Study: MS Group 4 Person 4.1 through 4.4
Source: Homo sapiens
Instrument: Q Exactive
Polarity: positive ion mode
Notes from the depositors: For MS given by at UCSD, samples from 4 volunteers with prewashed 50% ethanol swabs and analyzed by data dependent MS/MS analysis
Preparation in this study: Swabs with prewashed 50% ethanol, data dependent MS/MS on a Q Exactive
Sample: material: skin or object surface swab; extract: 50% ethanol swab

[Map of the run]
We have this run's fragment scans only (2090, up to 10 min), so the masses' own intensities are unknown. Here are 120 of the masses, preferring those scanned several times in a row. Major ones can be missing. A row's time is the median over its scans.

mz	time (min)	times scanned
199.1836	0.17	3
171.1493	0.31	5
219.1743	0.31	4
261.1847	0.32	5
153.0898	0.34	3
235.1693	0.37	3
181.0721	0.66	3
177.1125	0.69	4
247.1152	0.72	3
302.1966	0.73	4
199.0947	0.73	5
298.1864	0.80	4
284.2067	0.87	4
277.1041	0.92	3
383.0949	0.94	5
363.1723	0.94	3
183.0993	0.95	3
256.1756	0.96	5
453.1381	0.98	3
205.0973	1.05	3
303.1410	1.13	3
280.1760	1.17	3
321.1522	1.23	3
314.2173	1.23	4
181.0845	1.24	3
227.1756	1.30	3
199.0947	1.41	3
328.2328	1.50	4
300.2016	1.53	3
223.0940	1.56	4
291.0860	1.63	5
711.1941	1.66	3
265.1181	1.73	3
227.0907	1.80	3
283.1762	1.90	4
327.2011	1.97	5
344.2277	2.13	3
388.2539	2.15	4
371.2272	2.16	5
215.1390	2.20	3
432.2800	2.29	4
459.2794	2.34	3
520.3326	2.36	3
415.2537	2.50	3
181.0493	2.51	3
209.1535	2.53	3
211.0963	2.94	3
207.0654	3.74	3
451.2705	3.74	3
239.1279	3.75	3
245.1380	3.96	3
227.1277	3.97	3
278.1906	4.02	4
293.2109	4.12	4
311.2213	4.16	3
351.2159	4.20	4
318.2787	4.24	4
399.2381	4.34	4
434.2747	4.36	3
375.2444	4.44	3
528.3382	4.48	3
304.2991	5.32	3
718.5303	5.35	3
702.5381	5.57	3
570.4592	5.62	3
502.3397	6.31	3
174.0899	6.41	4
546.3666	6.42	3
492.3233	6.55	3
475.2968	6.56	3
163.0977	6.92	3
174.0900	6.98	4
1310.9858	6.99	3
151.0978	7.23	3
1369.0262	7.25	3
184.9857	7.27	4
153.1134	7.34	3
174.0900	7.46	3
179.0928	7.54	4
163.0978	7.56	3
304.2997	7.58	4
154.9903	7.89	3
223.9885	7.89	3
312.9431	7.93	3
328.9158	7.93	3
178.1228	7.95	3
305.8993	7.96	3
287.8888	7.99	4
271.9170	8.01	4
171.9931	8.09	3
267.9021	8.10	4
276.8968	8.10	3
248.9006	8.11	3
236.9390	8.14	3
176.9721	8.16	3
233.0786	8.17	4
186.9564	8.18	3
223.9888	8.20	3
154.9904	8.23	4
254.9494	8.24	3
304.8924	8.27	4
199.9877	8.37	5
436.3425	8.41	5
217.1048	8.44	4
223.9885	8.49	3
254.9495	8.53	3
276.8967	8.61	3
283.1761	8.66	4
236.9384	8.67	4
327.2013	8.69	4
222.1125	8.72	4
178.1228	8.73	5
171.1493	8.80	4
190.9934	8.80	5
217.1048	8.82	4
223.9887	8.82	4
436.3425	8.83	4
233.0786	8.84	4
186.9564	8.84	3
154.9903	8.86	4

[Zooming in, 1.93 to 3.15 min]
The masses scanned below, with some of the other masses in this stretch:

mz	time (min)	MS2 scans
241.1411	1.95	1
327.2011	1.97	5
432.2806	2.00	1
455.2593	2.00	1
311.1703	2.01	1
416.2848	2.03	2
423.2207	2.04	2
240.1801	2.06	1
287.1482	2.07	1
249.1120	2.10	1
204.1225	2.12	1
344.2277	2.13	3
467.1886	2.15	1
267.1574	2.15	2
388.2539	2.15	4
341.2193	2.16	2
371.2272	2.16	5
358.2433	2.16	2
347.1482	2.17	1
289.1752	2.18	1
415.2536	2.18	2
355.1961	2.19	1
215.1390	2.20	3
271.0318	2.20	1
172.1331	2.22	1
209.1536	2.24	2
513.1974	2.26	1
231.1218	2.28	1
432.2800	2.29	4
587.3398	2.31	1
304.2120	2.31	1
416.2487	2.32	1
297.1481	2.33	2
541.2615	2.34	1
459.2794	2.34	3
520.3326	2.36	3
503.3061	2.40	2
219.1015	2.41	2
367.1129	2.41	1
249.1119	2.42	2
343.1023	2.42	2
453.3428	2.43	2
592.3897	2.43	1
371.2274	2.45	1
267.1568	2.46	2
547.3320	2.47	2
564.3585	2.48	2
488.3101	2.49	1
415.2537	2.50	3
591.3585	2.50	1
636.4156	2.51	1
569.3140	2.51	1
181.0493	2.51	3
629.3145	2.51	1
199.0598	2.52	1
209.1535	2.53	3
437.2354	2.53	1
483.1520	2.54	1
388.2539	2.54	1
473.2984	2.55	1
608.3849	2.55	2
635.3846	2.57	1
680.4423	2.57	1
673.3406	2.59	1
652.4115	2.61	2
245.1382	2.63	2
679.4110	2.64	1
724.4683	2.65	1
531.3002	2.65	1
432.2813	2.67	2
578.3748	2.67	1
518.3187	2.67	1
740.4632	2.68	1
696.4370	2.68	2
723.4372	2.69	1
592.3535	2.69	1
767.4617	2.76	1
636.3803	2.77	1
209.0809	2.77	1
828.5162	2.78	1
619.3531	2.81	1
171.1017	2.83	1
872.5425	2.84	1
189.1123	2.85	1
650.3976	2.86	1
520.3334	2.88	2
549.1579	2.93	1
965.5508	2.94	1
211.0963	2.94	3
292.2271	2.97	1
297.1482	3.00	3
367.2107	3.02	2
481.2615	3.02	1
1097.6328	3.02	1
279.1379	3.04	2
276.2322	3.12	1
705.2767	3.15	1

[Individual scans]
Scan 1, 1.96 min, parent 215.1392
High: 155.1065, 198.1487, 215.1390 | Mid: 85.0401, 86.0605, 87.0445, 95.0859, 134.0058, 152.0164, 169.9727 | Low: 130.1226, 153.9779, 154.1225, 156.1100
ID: Tentatively Dethiobiotin, CC1NC(=O)NC1CCCCCC(=O)O (C10H18N2O3, [M+H]+).
Structure candidates for C10H18N2O3 [M+H]+, most likely first:
- Dethiobiotin, CC1NC(=O)NC1CCCCCC(=O)O, p=59%
- not listed, p=41%
Assigned peaks:
- m/z 215.1390 C10H19N2O3+ precursor
- m/z 155.1065 C9H15O2+
- m/z 154.1225 C9H16NO+
- m/z 130.1226 C7H16NO+
- m/z 95.0859 C7H11+
- m/z 87.0445 C4H7O2+
- m/z 86.0605 C4H8NO+
- m/z 85.0401 C3H5N2O+

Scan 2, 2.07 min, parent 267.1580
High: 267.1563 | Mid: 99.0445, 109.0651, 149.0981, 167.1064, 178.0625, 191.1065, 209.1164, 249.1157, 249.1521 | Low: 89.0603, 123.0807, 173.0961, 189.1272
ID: By mass alone: 123.0807 C8H11O+, 109.0651 C7H9O+, 99.0445 C5H7O2+, 89.0603 C4H9O2+.

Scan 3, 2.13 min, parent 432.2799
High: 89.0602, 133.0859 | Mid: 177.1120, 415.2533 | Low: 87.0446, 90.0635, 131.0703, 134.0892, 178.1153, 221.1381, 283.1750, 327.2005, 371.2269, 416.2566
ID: Likely Nonaethylene glycol, OCCOCCOCCOCCOCCOCCOCCOCCOCCO (C18H38O10, [M+NH4]+). Likely class: Organooxygen compounds.
Structure candidates for C18H38O10 [M+NH4]+, most likely first:
- Nonaethylene glycol, OCCOCCOCCOCCOCCOCCOCCOCCOCCO, p=88%
- not listed, p=12%
Assigned peaks:
- m/z 415.2533 C18H39O10+
- m/z 221.1381 C10H21O5+ (*CCOCCOCCOCCOCCO)
- m/z 89.0602 C4H9O2+ (*CCOCCO)
- m/z 87.0446 C4H7O2+

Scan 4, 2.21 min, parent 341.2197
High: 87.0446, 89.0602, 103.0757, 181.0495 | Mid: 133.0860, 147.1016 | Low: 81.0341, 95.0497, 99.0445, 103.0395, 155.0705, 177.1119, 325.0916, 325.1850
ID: By mass alone: 147.1016 C7H15O3+, 103.0757 C5H11O2+, 103.0395 C4H7O3+, 99.0445 C5H7O2+, 89.0602 C4H9O2+, 87.0446 C4H7O2+.

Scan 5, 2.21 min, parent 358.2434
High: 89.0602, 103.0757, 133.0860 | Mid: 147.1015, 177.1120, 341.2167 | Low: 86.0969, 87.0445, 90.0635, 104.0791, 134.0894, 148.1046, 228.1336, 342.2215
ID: Likely COCCOCCOCCOCCOCCOCCOCCO (C15H32O8, [M+NH4]+). Likely class: Organooxygen compounds.
Structure candidates for C15H32O8 [M+NH4]+, most likely first:
- COCCOCCOCCOCCOCCOCCOCCO, p=76%
- not listed, p=24%
Assigned peaks:
- m/z 341.2167 C15H33O8+
- m/z 147.1015 C7H15O3+ (*CCOCCOCCOC)
- m/z 103.0757 C5H11O2+ (*CCOCCOC)
- m/z 89.0602 C4H9O2+

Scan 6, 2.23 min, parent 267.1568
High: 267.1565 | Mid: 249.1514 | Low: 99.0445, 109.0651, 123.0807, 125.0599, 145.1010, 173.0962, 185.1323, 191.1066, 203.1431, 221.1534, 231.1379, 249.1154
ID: Tentative composition C13H24NaO4+. This spectrum alone may not be enough to confirm it.
Structure candidates for C13H24O4 [M+Na]+, most likely first:
- Brassylic acid, O=C(O)CCCCCCCCCCCC(=O)O, p=19%
- CC(C)C(O)C1(C)CCC(C(=O)O)C(C)(C)O1, p=3%
- not listed, p=78%
Assigned peaks:
- m/z 267.1565 C13H24NaO4+ precursor
- m/z 145.1010 C11H13+
- m/z 125.0599 C7H9O2+
- m/z 123.0807 C8H11O+
- m/z 109.0651 C7H9O+
- m/z 99.0445 C5H7O2+

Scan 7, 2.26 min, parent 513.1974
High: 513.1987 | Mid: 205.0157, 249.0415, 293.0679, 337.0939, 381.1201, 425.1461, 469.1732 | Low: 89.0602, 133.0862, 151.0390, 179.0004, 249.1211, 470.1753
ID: By mass alone: 89.0602 C4H9O2+.

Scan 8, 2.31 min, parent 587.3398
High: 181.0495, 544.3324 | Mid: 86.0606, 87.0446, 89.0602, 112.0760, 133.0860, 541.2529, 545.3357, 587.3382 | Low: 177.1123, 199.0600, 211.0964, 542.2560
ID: Neutral losses: HNCO to 544.3324. By mass alone: 112.0760 C6H10NO+, 89.0602 C4H9O2+, 87.0446 C4H7O2+, 86.0606 C4H8NO+.

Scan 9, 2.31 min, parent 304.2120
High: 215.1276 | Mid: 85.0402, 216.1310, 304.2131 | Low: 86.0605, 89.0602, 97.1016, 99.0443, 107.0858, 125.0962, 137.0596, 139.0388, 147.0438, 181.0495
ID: Ion C15H30NO5+, likely [M]+ of C15H30NO5; structure open.
Structure candidates for C15H30NO5 [M]+, most likely first:
- C[N+](C)(CCO)CCOC(=O)CCCCCCCC(=O)O (in silico), p=18%
- not listed, p=82%
Assigned peaks:
- m/z 304.2131 C15H30NO5+ precursor
- m/z 215.1276 C11H19O4+
- m/z 139.0388 C7H7O3+
- m/z 137.0596 C8H9O2+
- m/z 125.0962 C8H13O+
- m/z 97.1016 C7H13+
- m/z 86.0605 C4H8NO+

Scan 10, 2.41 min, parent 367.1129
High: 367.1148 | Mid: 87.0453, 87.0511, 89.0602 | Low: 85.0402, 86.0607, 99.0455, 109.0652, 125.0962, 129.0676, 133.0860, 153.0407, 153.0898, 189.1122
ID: Tentative composition C19H20NaO6+.

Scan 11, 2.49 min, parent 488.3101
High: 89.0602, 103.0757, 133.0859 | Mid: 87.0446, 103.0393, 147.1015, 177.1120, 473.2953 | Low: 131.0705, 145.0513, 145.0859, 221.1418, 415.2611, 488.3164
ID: Formula candidates: C23H48NNaO6P+, score 0.21. By mass alone: 103.0757 C5H11O2+, 103.0393 C4H7O3+, 89.0602 C4H9O2+, 87.0446 C4H7O2+.

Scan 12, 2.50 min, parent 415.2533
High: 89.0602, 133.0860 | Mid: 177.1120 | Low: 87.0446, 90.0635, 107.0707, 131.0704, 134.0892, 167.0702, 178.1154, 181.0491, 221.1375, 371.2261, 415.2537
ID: C18H38O10, [M+H]+: Nonaethylene glycol or an isomer (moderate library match). C(COCCOCCOCCO)OCCOCCOCCOCCOCCO. Compound class: Organic oxygen compounds / Organooxygen compounds.
Assigned peaks:
- m/z 415.2537 C18H39O10+ precursor
- m/z 371.2261 C16H35O9+
- m/z 221.1375 C10H21O5+
- m/z 131.0704 C6H11O3+
- m/z 107.0707 C4H11O3+
- m/z 89.0602 C4H9O2+
- m/z 87.0446 C4H7O2+

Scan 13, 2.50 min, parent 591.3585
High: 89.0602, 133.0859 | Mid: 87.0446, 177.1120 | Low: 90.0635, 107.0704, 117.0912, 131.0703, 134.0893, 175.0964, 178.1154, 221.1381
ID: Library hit: HO-PEG13-OH; C26H54O14; [M+H]+; OCCOCCOCCOCCOCCOCCOCCOCCOCCOCCOCCOCCOCCO.
Assigned peaks:
- m/z 221.1381 C10H21O5+ (*CCOCCOCCOCCOCCO)
- m/z 175.0964 C8H15O4+
- m/z 131.0703 C6H11O3+
- m/z 117.0912 C6H13O2+
- m/z 89.0602 C4H9O2+ (*CCOCCO)
- m/z 87.0446 C4H7O2+

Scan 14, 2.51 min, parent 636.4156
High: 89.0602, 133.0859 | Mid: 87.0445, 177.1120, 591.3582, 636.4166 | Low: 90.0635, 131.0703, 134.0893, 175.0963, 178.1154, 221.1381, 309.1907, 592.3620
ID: Ion C28H62NO14+, likely [M+NH4]+ of C28H58O14; structure open.
Structure candidates for C28H58O14 [M+NH4]+, most likely first:
- CCOCCOCCOCCOCCOCCOCCOCCOCCOCCOCCOCCOCCOCCO, p=44%
- not listed, p=56%
Assigned peaks:
- m/z 636.4166 C28H62NO14+ precursor
- m/z 591.3582 C26H55O14+
- m/z 221.1381 C10H21O5+
- m/z 175.0963 C8H15O4+
- m/z 131.0703 C6H11O3+
- m/z 89.0602 C4H9O2+
- m/z 87.0445 C4H7O2+

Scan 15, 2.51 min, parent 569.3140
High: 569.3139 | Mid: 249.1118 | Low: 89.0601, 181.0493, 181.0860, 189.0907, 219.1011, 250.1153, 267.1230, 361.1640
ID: Likely dodecaethylene glycol, OCCOCCOCCOCCOCCOCCOCCOCCOCCOCCOCCOCCO (C24H50O13, [M+Na]+). This ion alone may not settle the call.
Assigned peaks:
- m/z 569.3139 C24H50NaO13+ precursor
- m/z 249.1118 C14H17O4+
- m/z 219.1011 C13H15O3+
- m/z 189.0907 C12H13O2+
- m/z 181.0493 C9H9O4+

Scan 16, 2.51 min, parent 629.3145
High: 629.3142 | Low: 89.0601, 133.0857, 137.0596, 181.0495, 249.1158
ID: Elutes with scan 13, and together they fit one molecule, C26H54O14, as [M+H]+ there and [M+K]+ here. Likely HO-PEG13-OH, OCCOCCOCCOCCOCCOCCOCCOCCOCCOCCOCCOCCOCCO (C26H54O14, [M+K]+). Likely class: Organooxygen compounds. This ion alone may not settle the call.
Assigned peaks:
- m/z 629.3142 C26H54KO14+ precursor
- m/z 181.0495 C9H9O4+
- m/z 137.0596 C8H9O2+
- m/z 89.0601 C4H9O2+ (*CCOCCO)

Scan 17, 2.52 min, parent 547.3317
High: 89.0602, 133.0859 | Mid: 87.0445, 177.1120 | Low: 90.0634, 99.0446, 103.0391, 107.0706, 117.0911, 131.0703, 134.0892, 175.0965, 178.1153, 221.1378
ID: Comes out with scan 15, and the two masses fit one molecule, C24H50O13, as [M+Na]+ there and [M+H]+ here. Likely dodecaethylene glycol, OCCOCCOCCOCCOCCOCCOCCOCCOCCOCCOCCOCCO (C24H50O13, [M+H]+). Likely class: Organooxygen compounds.
Structure candidates for C24H50O13 [M+H]+, most likely first:
- dodecaethylene glycol, OCCOCCOCCOCCOCCOCCOCCOCCOCCOCCOCCOCCO, p=84%
- not listed, p=16%
Assigned peaks:
- m/z 89.0602 C4H9O2+ (*CCOCCO)
- m/z 87.0445 C4H7O2+

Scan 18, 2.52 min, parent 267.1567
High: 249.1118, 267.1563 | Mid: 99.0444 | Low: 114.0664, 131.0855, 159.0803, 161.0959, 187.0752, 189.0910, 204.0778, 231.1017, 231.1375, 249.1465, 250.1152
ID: Ion formula C13H24NaO4+; adduct and structure open. This ion alone may not settle the call.

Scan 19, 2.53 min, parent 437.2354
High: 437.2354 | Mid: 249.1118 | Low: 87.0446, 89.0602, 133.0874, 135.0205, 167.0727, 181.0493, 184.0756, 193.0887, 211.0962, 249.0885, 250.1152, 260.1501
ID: Appears at about the same time as scan 12, and the two masses fit one molecule, C18H38O10, as [M+H]+ there and [M+Na]+ here. So this ion is probably C18H38NaO10+.

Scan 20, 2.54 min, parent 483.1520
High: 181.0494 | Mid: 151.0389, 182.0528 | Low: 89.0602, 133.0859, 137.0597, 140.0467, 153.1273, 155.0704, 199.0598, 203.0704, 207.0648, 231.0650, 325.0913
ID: Ion C22H27O12+, likely [M+H]+ of C22H26O12; structure open. Likely class: Tannins.
Structure candidates for C22H26O12 [M+H]+, most likely first:
- COc1cc(OC2OC(COC(=O)c3cc(OC)c(O)c(OC)c3)C(O)C(O)C2O)ccc1O, p=13%
- 4-Hydroxy-2-methoxyphenol 1-O-(6-O-syringoyl)glucoside, COc1cc(O)ccc1OC1OC(COC(=O)c2cc(OC)c(O)c(OC)c2)C(O)C(O)C1O, p=7%
- not listed, p=80%
Assigned peaks:
- m/z 231.0650 C13H11O4+
- m/z 181.0494 C9H9O4+
- m/z 153.1273 C10H17O+
- m/z 151.0389 C8H7O3+
- m/z 137.0597 C8H9O2+
- m/z 89.0602 C4H9O2+

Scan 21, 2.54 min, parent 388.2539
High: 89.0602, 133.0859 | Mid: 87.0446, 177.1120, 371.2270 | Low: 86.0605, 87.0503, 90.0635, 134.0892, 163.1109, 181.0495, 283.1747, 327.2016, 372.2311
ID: Likely Octaethylene glycol, OCCOCCOCCOCCOCCOCCOCCOCCO (C16H34O9, [M+NH4]+). Likely class: Organooxygen compounds.
Structure candidates for C16H34O9 [M+NH4]+, most likely first:
- Octaethylene glycol, OCCOCCOCCOCCOCCOCCOCCOCCO, p=88%
- not listed, p=12%
Assigned peaks:
- m/z 371.2270 C16H35O9+
- m/z 181.0495 C9H9O4+
- m/z 89.0602 C4H9O2+ (*CCOCCO)
- m/z 87.0446 C4H7O2+

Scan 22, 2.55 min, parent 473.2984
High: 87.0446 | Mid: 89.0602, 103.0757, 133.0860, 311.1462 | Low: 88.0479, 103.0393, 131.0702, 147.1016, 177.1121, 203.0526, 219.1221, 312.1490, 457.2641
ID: Tentatively COCCOCCOCCOCCOCCOCCOCCOCCOCCOCCO (C21H44O11, [M+H]+).
Structure candidates for C21H44O11 [M+H]+, most likely first:
- COCCOCCOCCOCCOCCOCCOCCOCCOCCOCCO, p=64%
- not listed, p=36%
Assigned peaks:
- m/z 103.0757 C5H11O2+
- m/z 89.0602 C4H9O2+
- m/z 87.0446 C4H7O2+

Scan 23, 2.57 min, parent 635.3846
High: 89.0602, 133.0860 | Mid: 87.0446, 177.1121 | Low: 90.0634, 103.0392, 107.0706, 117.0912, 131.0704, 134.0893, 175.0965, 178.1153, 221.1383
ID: Likely HO-PEG14-OH, OCCOCCOCCOCCOCCOCCOCCOCCOCCOCCOCCOCCOCCOCCO (C28H58O15, [M+H]+). Likely class: Organooxygen compounds.
Structure candidates for C28H58O15 [M+H]+, most likely first:
- HO-PEG14-OH, OCCOCCOCCOCCOCCOCCOCCOCCOCCOCCOCCOCCOCCOCCO, p=83%
- not listed, p=17%
Assigned peaks:
- m/z 131.0704 C6H11O3+
- m/z 89.0602 C4H9O2+ (*CCOCCO)
- m/z 87.0446 C4H7O2+

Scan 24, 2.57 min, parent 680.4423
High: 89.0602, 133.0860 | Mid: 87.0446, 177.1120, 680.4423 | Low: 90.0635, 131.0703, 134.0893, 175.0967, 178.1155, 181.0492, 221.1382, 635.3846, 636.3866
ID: Ion C30H66NO15+, likely [M+NH4]+ of C30H62O15; structure open. Likely class: Organooxygen compounds.
Structure candidates for C30H62O15 [M+NH4]+, most likely first:
- CCOCCOCCOCCOCCOCCOCCOCCOCCOCCOCCOCCOCCOCCOCCO, p=43%
- OCCOCCOCCOCCOCCOCCOCCCCOCCOCCOCCOCCOCCOCCOCCO, p=17%
- not listed, p=40%
Assigned peaks:
- m/z 680.4423 C30H66NO15+ precursor
- m/z 635.3846 C28H59O15+
- m/z 221.1382 C10H21O5+
- m/z 131.0703 C6H11O3+
- m/z 89.0602 C4H9O2+
- m/z 87.0446 C4H7O2+

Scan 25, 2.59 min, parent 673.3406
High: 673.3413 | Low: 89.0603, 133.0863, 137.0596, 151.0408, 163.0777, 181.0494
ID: Elutes with scan 23, and the two masses fit one molecule, C28H58O15, as [M+H]+ there and [M+K]+ here. Likely HO-PEG14-OH, OCCOCCOCCOCCOCCOCCOCCOCCOCCOCCOCCOCCOCCOCCO (C28H58O15, [M+K]+). Likely class: Organooxygen compounds. This ion alone may not settle the call.
Assigned peaks:
- m/z 673.3413 C28H58KO15+ precursor
- m/z 181.0494 C9H9O4+
- m/z 137.0596 C8H9O2+
- m/z 89.0603 C4H9O2+ (*CCOCCO)

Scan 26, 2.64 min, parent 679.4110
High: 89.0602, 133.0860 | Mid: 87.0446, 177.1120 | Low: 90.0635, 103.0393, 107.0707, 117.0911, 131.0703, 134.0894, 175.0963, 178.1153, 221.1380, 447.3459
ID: Likely HO-PEG15-OH, OCCOCCOCCOCCOCCOCCOCCOCCOCCOCCOCCOCCOCCOCCOCCO (C30H62O16, [M+H]+). Likely class: Organooxygen compounds.
Structure candidates for C30H62O16 [M+H]+, most likely first:
- HO-PEG15-OH, OCCOCCOCCOCCOCCOCCOCCOCCOCCOCCOCCOCCOCCOCCOCCO, p=86%
- not listed, p=14%
Assigned peaks:
- m/z 131.0703 C6H11O3+
- m/z 89.0602 C4H9O2+ (*CCOCCO)
- m/z 87.0446 C4H7O2+

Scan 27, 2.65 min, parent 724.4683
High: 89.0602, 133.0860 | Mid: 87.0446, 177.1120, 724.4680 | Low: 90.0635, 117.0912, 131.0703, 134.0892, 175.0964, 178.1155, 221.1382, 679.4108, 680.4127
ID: Tentative composition C32H70NO16+.
Structure candidates for C32H66O16 [M+NH4]+, most likely first:
- OCCOCCOCCOCCOCCOCCOCCOCCCCOCCOCCOCCOCCOCCOCCOCCO (in silico), p=11%
- CCOCCOCCOCCOCCOCCOCCOCCOCCOCCOCCOCCOCCOCCOCCOCCO, p=4%
- not listed, p=85%
Assigned peaks:
- m/z 724.4680 C32H70NO16+ precursor
- m/z 679.4108 C30H63O16+
- m/z 221.1382 C10H21O5+
- m/z 175.0964 C8H15O4+
- m/z 131.0703 C6H11O3+
- m/z 89.0602 C4H9O2+
- m/z 87.0446 C4H7O2+

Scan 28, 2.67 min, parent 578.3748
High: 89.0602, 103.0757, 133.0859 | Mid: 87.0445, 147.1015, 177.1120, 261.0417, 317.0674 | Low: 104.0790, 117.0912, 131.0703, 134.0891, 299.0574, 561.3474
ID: Tentatively COCCOCCOCCOCCOCCOCCOCCOCCOCCOCCOCCOCCO (C25H52O13, [M+NH4]+). Likely class: Organooxygen compounds.
Structure candidates for C25H52O13 [M+NH4]+, most likely first:
- COCCOCCOCCOCCOCCOCCOCCOCCOCCOCCOCCOCCO, p=70%
- not listed, p=30%
Assigned peaks:
- m/z 561.3474 C25H53O13+
- m/z 147.1015 C7H15O3+
- m/z 131.0703 C6H11O3+
- m/z 117.0912 C6H13O2+
- m/z 103.0757 C5H11O2+
- m/z 89.0602 C4H9O2+
- m/z 87.0445 C4H7O2+

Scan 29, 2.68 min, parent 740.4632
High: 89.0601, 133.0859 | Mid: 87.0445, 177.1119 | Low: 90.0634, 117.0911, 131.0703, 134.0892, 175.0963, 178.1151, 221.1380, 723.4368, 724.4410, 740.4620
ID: Likely HO-PEG16-OH, OCCOCCOCCOCCOCCOCCOCCOCCOCCOCCOCCOCCOCCOCCOCCOCCO (C32H66O17, [M+NH4]+).
Structure candidates for C32H66O17 [M+NH4]+, most likely first:
- HO-PEG16-OH, OCCOCCOCCOCCOCCOCCOCCOCCOCCOCCOCCOCCOCCOCCOCCOCCO, p=84%
- not listed, p=16%
Assigned peaks:
- m/z 740.4620 C32H70NO17+ precursor
- m/z 131.0703 C6H11O3+
- m/z 89.0601 C4H9O2+ (*CCOCCO)
- m/z 87.0445 C4H7O2+

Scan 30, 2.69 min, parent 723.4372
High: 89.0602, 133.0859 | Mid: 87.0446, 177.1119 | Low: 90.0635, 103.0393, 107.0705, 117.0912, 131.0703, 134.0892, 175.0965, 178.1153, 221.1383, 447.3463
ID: Elutes with scan 29, and together they fit one molecule, C32H66O17, as [M+NH4]+ there and [M+H]+ here. HO-PEG16-OH, OCCOCCOCCOCCOCCOCCOCCOCCOCCOCCOCCOCCOCCOCCOCCOCCO; C32H66O17, [M+H]+. No standard was run. Likely class: Organooxygen compounds.
Structure candidates for C32H66O17 [M+H]+, most likely first:
- HO-PEG16-OH, OCCOCCOCCOCCOCCOCCOCCOCCOCCOCCOCCOCCOCCOCCOCCOCCO, p=95%
- not listed, p=5%
Assigned peaks:
- m/z 131.0703 C6H11O3+
- m/z 103.0393 C4H7O3+
- m/z 89.0602 C4H9O2+ (*CCOCCO)
- m/z 87.0446 C4H7O2+

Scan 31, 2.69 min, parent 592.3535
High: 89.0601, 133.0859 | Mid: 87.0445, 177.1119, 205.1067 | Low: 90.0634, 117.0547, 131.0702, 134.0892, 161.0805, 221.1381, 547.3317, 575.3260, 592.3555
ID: Ion C25H54NO14+, likely [M+NH4]+ of C25H50O14; structure open.
Structure candidates for C25H50O14 [M+NH4]+, most likely first:
- O=C(O)CCOCCOCCOCCOCCOCCOCCOCCOCCOCCOCCOCCO, p=13%
- O=COCCOCCOCCOCCOCCOCCOCCOCCOCCOCCOCCOCCO (in silico), p=12%
- COC(=O)COCCOCCOCCOCCOCCOCCOCCOCCOCCOCCOCCO, p=9%
- not listed, p=66%
Assigned peaks:
- m/z 592.3555 C25H54NO14+ precursor
- m/z 575.3260 C25H51O14+
- m/z 547.3317 C24H51O13+
- m/z 221.1381 C10H21O5+
- m/z 205.1067 C9H17O5+
- m/z 131.0702 C6H11O3+
- m/z 117.0547 C5H9O3+
- m/z 89.0601 C4H9O2+
- m/z 87.0445 C4H7O2+

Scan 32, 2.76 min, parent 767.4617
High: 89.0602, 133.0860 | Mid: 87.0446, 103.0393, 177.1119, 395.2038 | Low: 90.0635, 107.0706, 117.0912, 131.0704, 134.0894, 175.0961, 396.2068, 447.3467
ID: Likely HO-PEG17-OH, OCCOCCOCCOCCOCCOCCOCCOCCOCCOCCOCCOCCOCCOCCOCCOCCOCCO (C34H70O18, [M+H]+). Likely class: Organooxygen compounds.
Structure candidates for C34H70O18 [M+H]+, most likely first:
- HO-PEG17-OH, OCCOCCOCCOCCOCCOCCOCCOCCOCCOCCOCCOCCOCCOCCOCCOCCOCCO, p=79%
- not listed, p=21%
Assigned peaks:
- m/z 131.0704 C6H11O3+
- m/z 103.0393 C4H7O3+
- m/z 89.0602 C4H9O2+ (*CCOCCO)
- m/z 87.0446 C4H7O2+

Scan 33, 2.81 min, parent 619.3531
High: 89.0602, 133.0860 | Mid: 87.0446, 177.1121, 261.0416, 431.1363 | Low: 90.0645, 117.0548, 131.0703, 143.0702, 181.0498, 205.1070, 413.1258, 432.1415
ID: Ion C27H55O15+, likely [M+H]+ of C27H54O15; structure open.
Structure candidates for C27H54O15 [M+H]+, most likely first:
- O=C(O)CCOCCOCCOCCOCCOCCOCCOCCOCCOCCOCCOCCOCCO, p=23%
- COC(=O)COCCOCCOCCOCCOCCOCCOCCOCCOCCOCCOCCOCCO, p=17%
- not listed, p=60%
Assigned peaks:
- m/z 205.1070 C9H17O5+
- m/z 181.0498 C9H9O4+
- m/z 143.0702 C7H11O3+
- m/z 131.0703 C6H11O3+
- m/z 117.0548 C5H9O3+
- m/z 89.0602 C4H9O2+
- m/z 87.0446 C4H7O2+

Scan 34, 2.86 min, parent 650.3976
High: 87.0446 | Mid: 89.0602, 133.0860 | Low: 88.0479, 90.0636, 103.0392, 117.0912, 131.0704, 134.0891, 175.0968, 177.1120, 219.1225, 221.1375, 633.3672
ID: Likely CC(=O)OCCOCCOCCOCCOCCOCCOCCOCCOCCOCCOCCOCCOCCO (C28H56O15, [M+NH4]+). Likely class: Carboxylic acids and derivatives.
Structure candidates for C28H56O15 [M+NH4]+, most likely first:
- CC(=O)OCCOCCOCCOCCOCCOCCOCCOCCOCCOCCOCCOCCOCCO, p=75%
- not listed, p=25%
Assigned peaks:
- m/z 131.0704 C6H11O3+
- m/z 89.0602 C4H9O2+
- m/z 87.0446 C4H7O2+

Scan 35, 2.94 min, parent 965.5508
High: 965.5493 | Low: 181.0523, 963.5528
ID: Ion formula C42H86NaO22+; adduct and structure open. This ion alone may not settle the call.

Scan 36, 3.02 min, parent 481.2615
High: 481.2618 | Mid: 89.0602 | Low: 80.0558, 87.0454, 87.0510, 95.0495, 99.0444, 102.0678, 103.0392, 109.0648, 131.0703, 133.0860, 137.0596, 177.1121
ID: Tentatively decaethylene glycol, OCCOCCOCCOCCOCCOCCOCCOCCOCCOCCO (C20H42O11, [M+Na]+).
Structure candidates for C20H42O11 [M+Na]+, most likely first:
- decaethylene glycol, OCCOCCOCCOCCOCCOCCOCCOCCOCCOCCO, p=59%
- not listed, p=41%
Assigned peaks:
- m/z 481.2618 C20H42NaO11+ precursor
- m/z 137.0596 C8H9O2+
- m/z 131.0703 C6H11O3+
- m/z 109.0648 C7H9O+
- m/z 103.0392 C4H7O3+
- m/z 99.0444 C5H7O2+
- m/z 95.0495 C6H7O+
- m/z 89.0602 C4H9O2+

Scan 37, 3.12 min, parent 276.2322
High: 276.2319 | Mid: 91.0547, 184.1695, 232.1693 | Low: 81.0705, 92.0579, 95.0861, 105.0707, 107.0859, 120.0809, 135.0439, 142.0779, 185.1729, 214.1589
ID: Ion C18H30NO+, likely [M]+ of C18H30NO; structure open.
Structure candidates for C18H30NO [M]+, most likely first:
- CC(=O)CCCCCCC[N+](C)(C)Cc1ccccc1 (in silico), p=22%
- not listed, p=78%
Assigned peaks:
- m/z 276.2319 C18H30NO+ precursor
- m/z 232.1693 C15H22NO+
- m/z 184.1695 C11H22NO+
- m/z 120.0809 C8H10N+
- m/z 91.0547 C7H7+

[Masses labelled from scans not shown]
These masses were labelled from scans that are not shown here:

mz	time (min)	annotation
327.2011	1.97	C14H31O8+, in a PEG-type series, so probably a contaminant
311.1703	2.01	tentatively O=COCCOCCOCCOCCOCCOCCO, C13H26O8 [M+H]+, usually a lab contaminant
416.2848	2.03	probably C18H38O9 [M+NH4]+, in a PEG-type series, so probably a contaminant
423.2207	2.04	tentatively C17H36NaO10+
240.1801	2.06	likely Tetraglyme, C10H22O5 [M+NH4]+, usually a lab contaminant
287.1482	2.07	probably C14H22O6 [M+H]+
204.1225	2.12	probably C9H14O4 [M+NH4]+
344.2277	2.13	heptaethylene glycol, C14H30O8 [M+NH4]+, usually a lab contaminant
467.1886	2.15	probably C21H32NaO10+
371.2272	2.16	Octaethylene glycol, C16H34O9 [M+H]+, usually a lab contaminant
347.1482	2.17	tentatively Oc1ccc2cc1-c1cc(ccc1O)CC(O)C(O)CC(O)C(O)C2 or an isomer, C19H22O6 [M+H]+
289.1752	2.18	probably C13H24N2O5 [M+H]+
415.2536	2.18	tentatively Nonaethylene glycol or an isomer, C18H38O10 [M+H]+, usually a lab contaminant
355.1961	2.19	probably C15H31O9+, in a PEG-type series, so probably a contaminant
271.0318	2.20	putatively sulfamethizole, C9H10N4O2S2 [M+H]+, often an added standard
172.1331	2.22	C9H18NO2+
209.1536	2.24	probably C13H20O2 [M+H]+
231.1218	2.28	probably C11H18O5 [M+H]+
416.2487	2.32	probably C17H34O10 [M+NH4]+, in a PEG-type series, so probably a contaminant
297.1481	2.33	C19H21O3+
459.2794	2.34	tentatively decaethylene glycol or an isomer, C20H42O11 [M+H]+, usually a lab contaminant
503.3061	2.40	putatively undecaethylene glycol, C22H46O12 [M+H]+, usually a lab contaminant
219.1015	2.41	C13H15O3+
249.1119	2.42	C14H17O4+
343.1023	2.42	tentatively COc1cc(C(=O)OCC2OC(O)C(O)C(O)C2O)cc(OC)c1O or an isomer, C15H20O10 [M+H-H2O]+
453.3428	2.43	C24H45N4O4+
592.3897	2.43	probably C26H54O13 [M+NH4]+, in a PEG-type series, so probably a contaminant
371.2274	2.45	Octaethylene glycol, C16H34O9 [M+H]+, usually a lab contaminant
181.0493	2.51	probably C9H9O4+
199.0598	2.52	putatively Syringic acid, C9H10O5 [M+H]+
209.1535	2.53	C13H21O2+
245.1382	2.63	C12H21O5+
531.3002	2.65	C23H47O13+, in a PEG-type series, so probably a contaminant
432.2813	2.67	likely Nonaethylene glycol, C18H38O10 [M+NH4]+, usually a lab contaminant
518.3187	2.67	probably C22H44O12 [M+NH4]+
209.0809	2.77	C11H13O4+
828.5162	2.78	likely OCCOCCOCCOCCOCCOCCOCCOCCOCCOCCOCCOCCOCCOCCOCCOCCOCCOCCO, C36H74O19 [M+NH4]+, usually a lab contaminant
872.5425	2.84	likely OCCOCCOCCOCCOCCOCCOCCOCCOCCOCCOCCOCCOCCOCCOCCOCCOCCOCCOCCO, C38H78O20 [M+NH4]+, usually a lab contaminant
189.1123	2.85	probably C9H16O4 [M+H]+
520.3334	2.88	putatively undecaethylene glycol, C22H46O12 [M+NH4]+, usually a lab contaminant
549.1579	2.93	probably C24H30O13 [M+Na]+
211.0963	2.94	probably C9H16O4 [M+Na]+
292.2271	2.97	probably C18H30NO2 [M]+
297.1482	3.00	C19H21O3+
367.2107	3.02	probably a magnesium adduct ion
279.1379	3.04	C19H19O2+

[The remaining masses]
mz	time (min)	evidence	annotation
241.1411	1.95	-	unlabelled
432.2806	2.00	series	likely an ethoxylated polymer, one of a series 44.026 Da apart in neutral mass
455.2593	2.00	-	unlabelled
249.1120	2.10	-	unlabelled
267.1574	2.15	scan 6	tentatively C13H24NaO4+
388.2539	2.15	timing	probably [M+NH4]+ of the molecule that gives 371.2272 (Octaethylene glycol), usually a lab contaminant
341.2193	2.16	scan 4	unlabelled
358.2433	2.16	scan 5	likely COCCOCCOCCOCCOCCOCCOCCO, C15H32O8 [M+NH4]+, usually a lab contaminant
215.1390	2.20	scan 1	tentatively Dethiobiotin, C10H18N2O3 [M+H]+
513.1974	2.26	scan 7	unlabelled
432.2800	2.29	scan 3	likely Nonaethylene glycol, C18H38O10 [M+NH4]+, usually a lab contaminant
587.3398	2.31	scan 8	unlabelled
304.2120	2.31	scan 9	probably C15H30NO5 [M]+
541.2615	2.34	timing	probably [M+K]+ of the molecule that gives 503.3061 (putatively undecaethylene glycol), usually a lab contaminant
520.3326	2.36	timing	probably [M+NH4]+ of the molecule that gives 503.3061 (putatively undecaethylene glycol), usually a lab contaminant
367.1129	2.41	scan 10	tentatively C19H20NaO6+
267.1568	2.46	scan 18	probably C13H24NaO4+
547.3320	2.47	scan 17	likely dodecaethylene glycol, C24H50O13 [M+H]+, usually a lab contaminant
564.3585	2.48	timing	probably [M+NH4]+ of the molecule that gives 547.3320 (likely dodecaethylene glycol), usually a lab contaminant
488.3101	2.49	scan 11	unlabelled
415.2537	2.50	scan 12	tentatively Nonaethylene glycol or an isomer, C18H38O10 [M+H]+, usually a lab contaminant
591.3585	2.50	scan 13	putatively HO-PEG13-OH, C26H54O14 [M+H]+, usually a lab contaminant
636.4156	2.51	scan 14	probably C28H58O14 [M+NH4]+, in a PEG-type series, so probably a contaminant
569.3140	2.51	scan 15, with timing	probably [M+Na]+ of the molecule that gives 547.3320 (likely dodecaethylene glycol), usually a lab contaminant
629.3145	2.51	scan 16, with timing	probably [M+K]+ of the molecule that gives 591.3585 (putatively HO-PEG13-OH), usually a lab contaminant
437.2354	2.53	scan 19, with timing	probably [M+Na]+ of the molecule that gives 415.2537 (tentatively Nonaethylene glycol or an isomer), usually a lab contaminant
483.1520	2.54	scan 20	probably C22H26O12 [M+H]+
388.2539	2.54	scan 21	likely Octaethylene glycol, C16H34O9 [M+NH4]+, usually a lab contaminant
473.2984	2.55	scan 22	tentatively COCCOCCOCCOCCOCCOCCOCCOCCOCCOCCO, C21H44O11 [M+H]+, usually a lab contaminant
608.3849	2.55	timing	probably [M+NH4]+ of the molecule that gives 591.3585 (putatively HO-PEG13-OH), usually a lab contaminant
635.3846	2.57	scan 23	likely HO-PEG14-OH, C28H58O15 [M+H]+, usually a lab contaminant
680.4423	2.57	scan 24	probably C30H62O15 [M+NH4]+, in a PEG-type series, so probably a contaminant
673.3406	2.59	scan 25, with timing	probably [M+K]+ of the molecule that gives 635.3846 (likely HO-PEG14-OH), usually a lab contaminant
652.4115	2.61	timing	probably [M+NH4]+ of the molecule that gives 635.3846 (likely HO-PEG14-OH), usually a lab contaminant
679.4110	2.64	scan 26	likely HO-PEG15-OH, C30H62O16 [M+H]+, usually a lab contaminant
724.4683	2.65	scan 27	tentatively C32H70NO16+, in a PEG-type series, so probably a contaminant
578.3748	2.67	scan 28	tentatively COCCOCCOCCOCCOCCOCCOCCOCCOCCOCCOCCOCCO, C25H52O13 [M+NH4]+, usually a lab contaminant
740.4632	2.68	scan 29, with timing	probably [M+NH4]+ of the molecule that gives 723.4372 (HO-PEG16-OH), usually a lab contaminant
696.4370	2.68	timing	probably [M+NH4]+ of the molecule that gives 679.4110 (likely HO-PEG15-OH), usually a lab contaminant
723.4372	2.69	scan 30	HO-PEG16-OH, C32H66O17 [M+H]+, usually a lab contaminant
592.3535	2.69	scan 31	probably C25H50O14 [M+NH4]+, in a PEG-type series, so probably a contaminant
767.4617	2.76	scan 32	likely HO-PEG17-OH, C34H70O18 [M+H]+, usually a lab contaminant
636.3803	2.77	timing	probably [M+NH4]+ of the molecule that gives 619.3531 (C27H54O15), in a PEG-type series, so probably a contaminant
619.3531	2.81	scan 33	probably C27H54O15 [M+H]+, in a PEG-type series, so probably a contaminant
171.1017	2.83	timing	probably [M+H-H2O]+ of the molecule that gives 189.1123 (C9H16O4)
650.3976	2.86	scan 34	likely CC(=O)OCCOCCOCCOCCOCCOCCOCCOCCOCCOCCOCCOCCOCCO, C28H56O15 [M+NH4]+, usually a lab contaminant
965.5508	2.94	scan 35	probably C42H86NaO22+
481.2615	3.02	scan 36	tentatively decaethylene glycol, C20H42O11 [M+Na]+, usually a lab contaminant
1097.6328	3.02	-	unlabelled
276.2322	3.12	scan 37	probably C18H30NO [M]+
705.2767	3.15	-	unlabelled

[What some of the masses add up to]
- At 2.16 min, 2 masses probably come from one molecule, Octaethylene glycol (C16H34O9), usually a lab contaminant: 371.2272 [M+H]+ and 388.2539 [M+NH4]+.
- At 2.40 min, 3 masses probably come from one molecule, putatively undecaethylene glycol (C22H46O12), usually a lab contaminant: 503.3061 [M+H]+, 520.3326 [M+NH4]+ and 541.2615 [M+K]+.
- At 2.47 min, 3 masses probably come from one molecule, likely dodecaethylene glycol (C24H50O13), usually a lab contaminant: 547.3320 [M+H]+, 569.3140 [M+Na]+ and 564.3585 [M+NH4]+.
- At 2.50 min, 2 masses probably come from one molecule, tentatively Nonaethylene glycol or an isomer (C18H38O10), usually a lab contaminant: 415.2537 [M+H]+ and 437.2354 [M+Na]+.
- At 2.50 min, 3 masses probably come from one molecule, putatively HO-PEG13-OH (C26H54O14), usually a lab contaminant: 591.3585 [M+H]+, 608.3849 [M+NH4]+ and 629.3145 [M+K]+.
- At 2.57 min, 3 masses probably come from one molecule, likely HO-PEG14-OH (C28H58O15), usually a lab contaminant: 635.3846 [M+H]+, 652.4115 [M+NH4]+ and 673.3406 [M+K]+.
- At 2.64 min, 2 masses probably come from one molecule, likely HO-PEG15-OH (C30H62O16), usually a lab contaminant: 679.4110 [M+H]+ and 696.4370 [M+NH4]+.
- At 2.69 min, 2 masses probably come from one molecule, HO-PEG16-OH (C32H66O17), usually a lab contaminant: 723.4372 [M+H]+ and 740.4632 [M+NH4]+.
- At 2.81 min, 2 masses probably come from one molecule, C27H54O15, in a PEG-type series, so probably a contaminant: 619.3531 [M+H]+ and 636.3803 [M+NH4]+.
- At 2.85 min, 2 masses probably come from one molecule, C9H16O4: 189.1123 [M+H]+ and 171.1017 [M+H-H2O]+.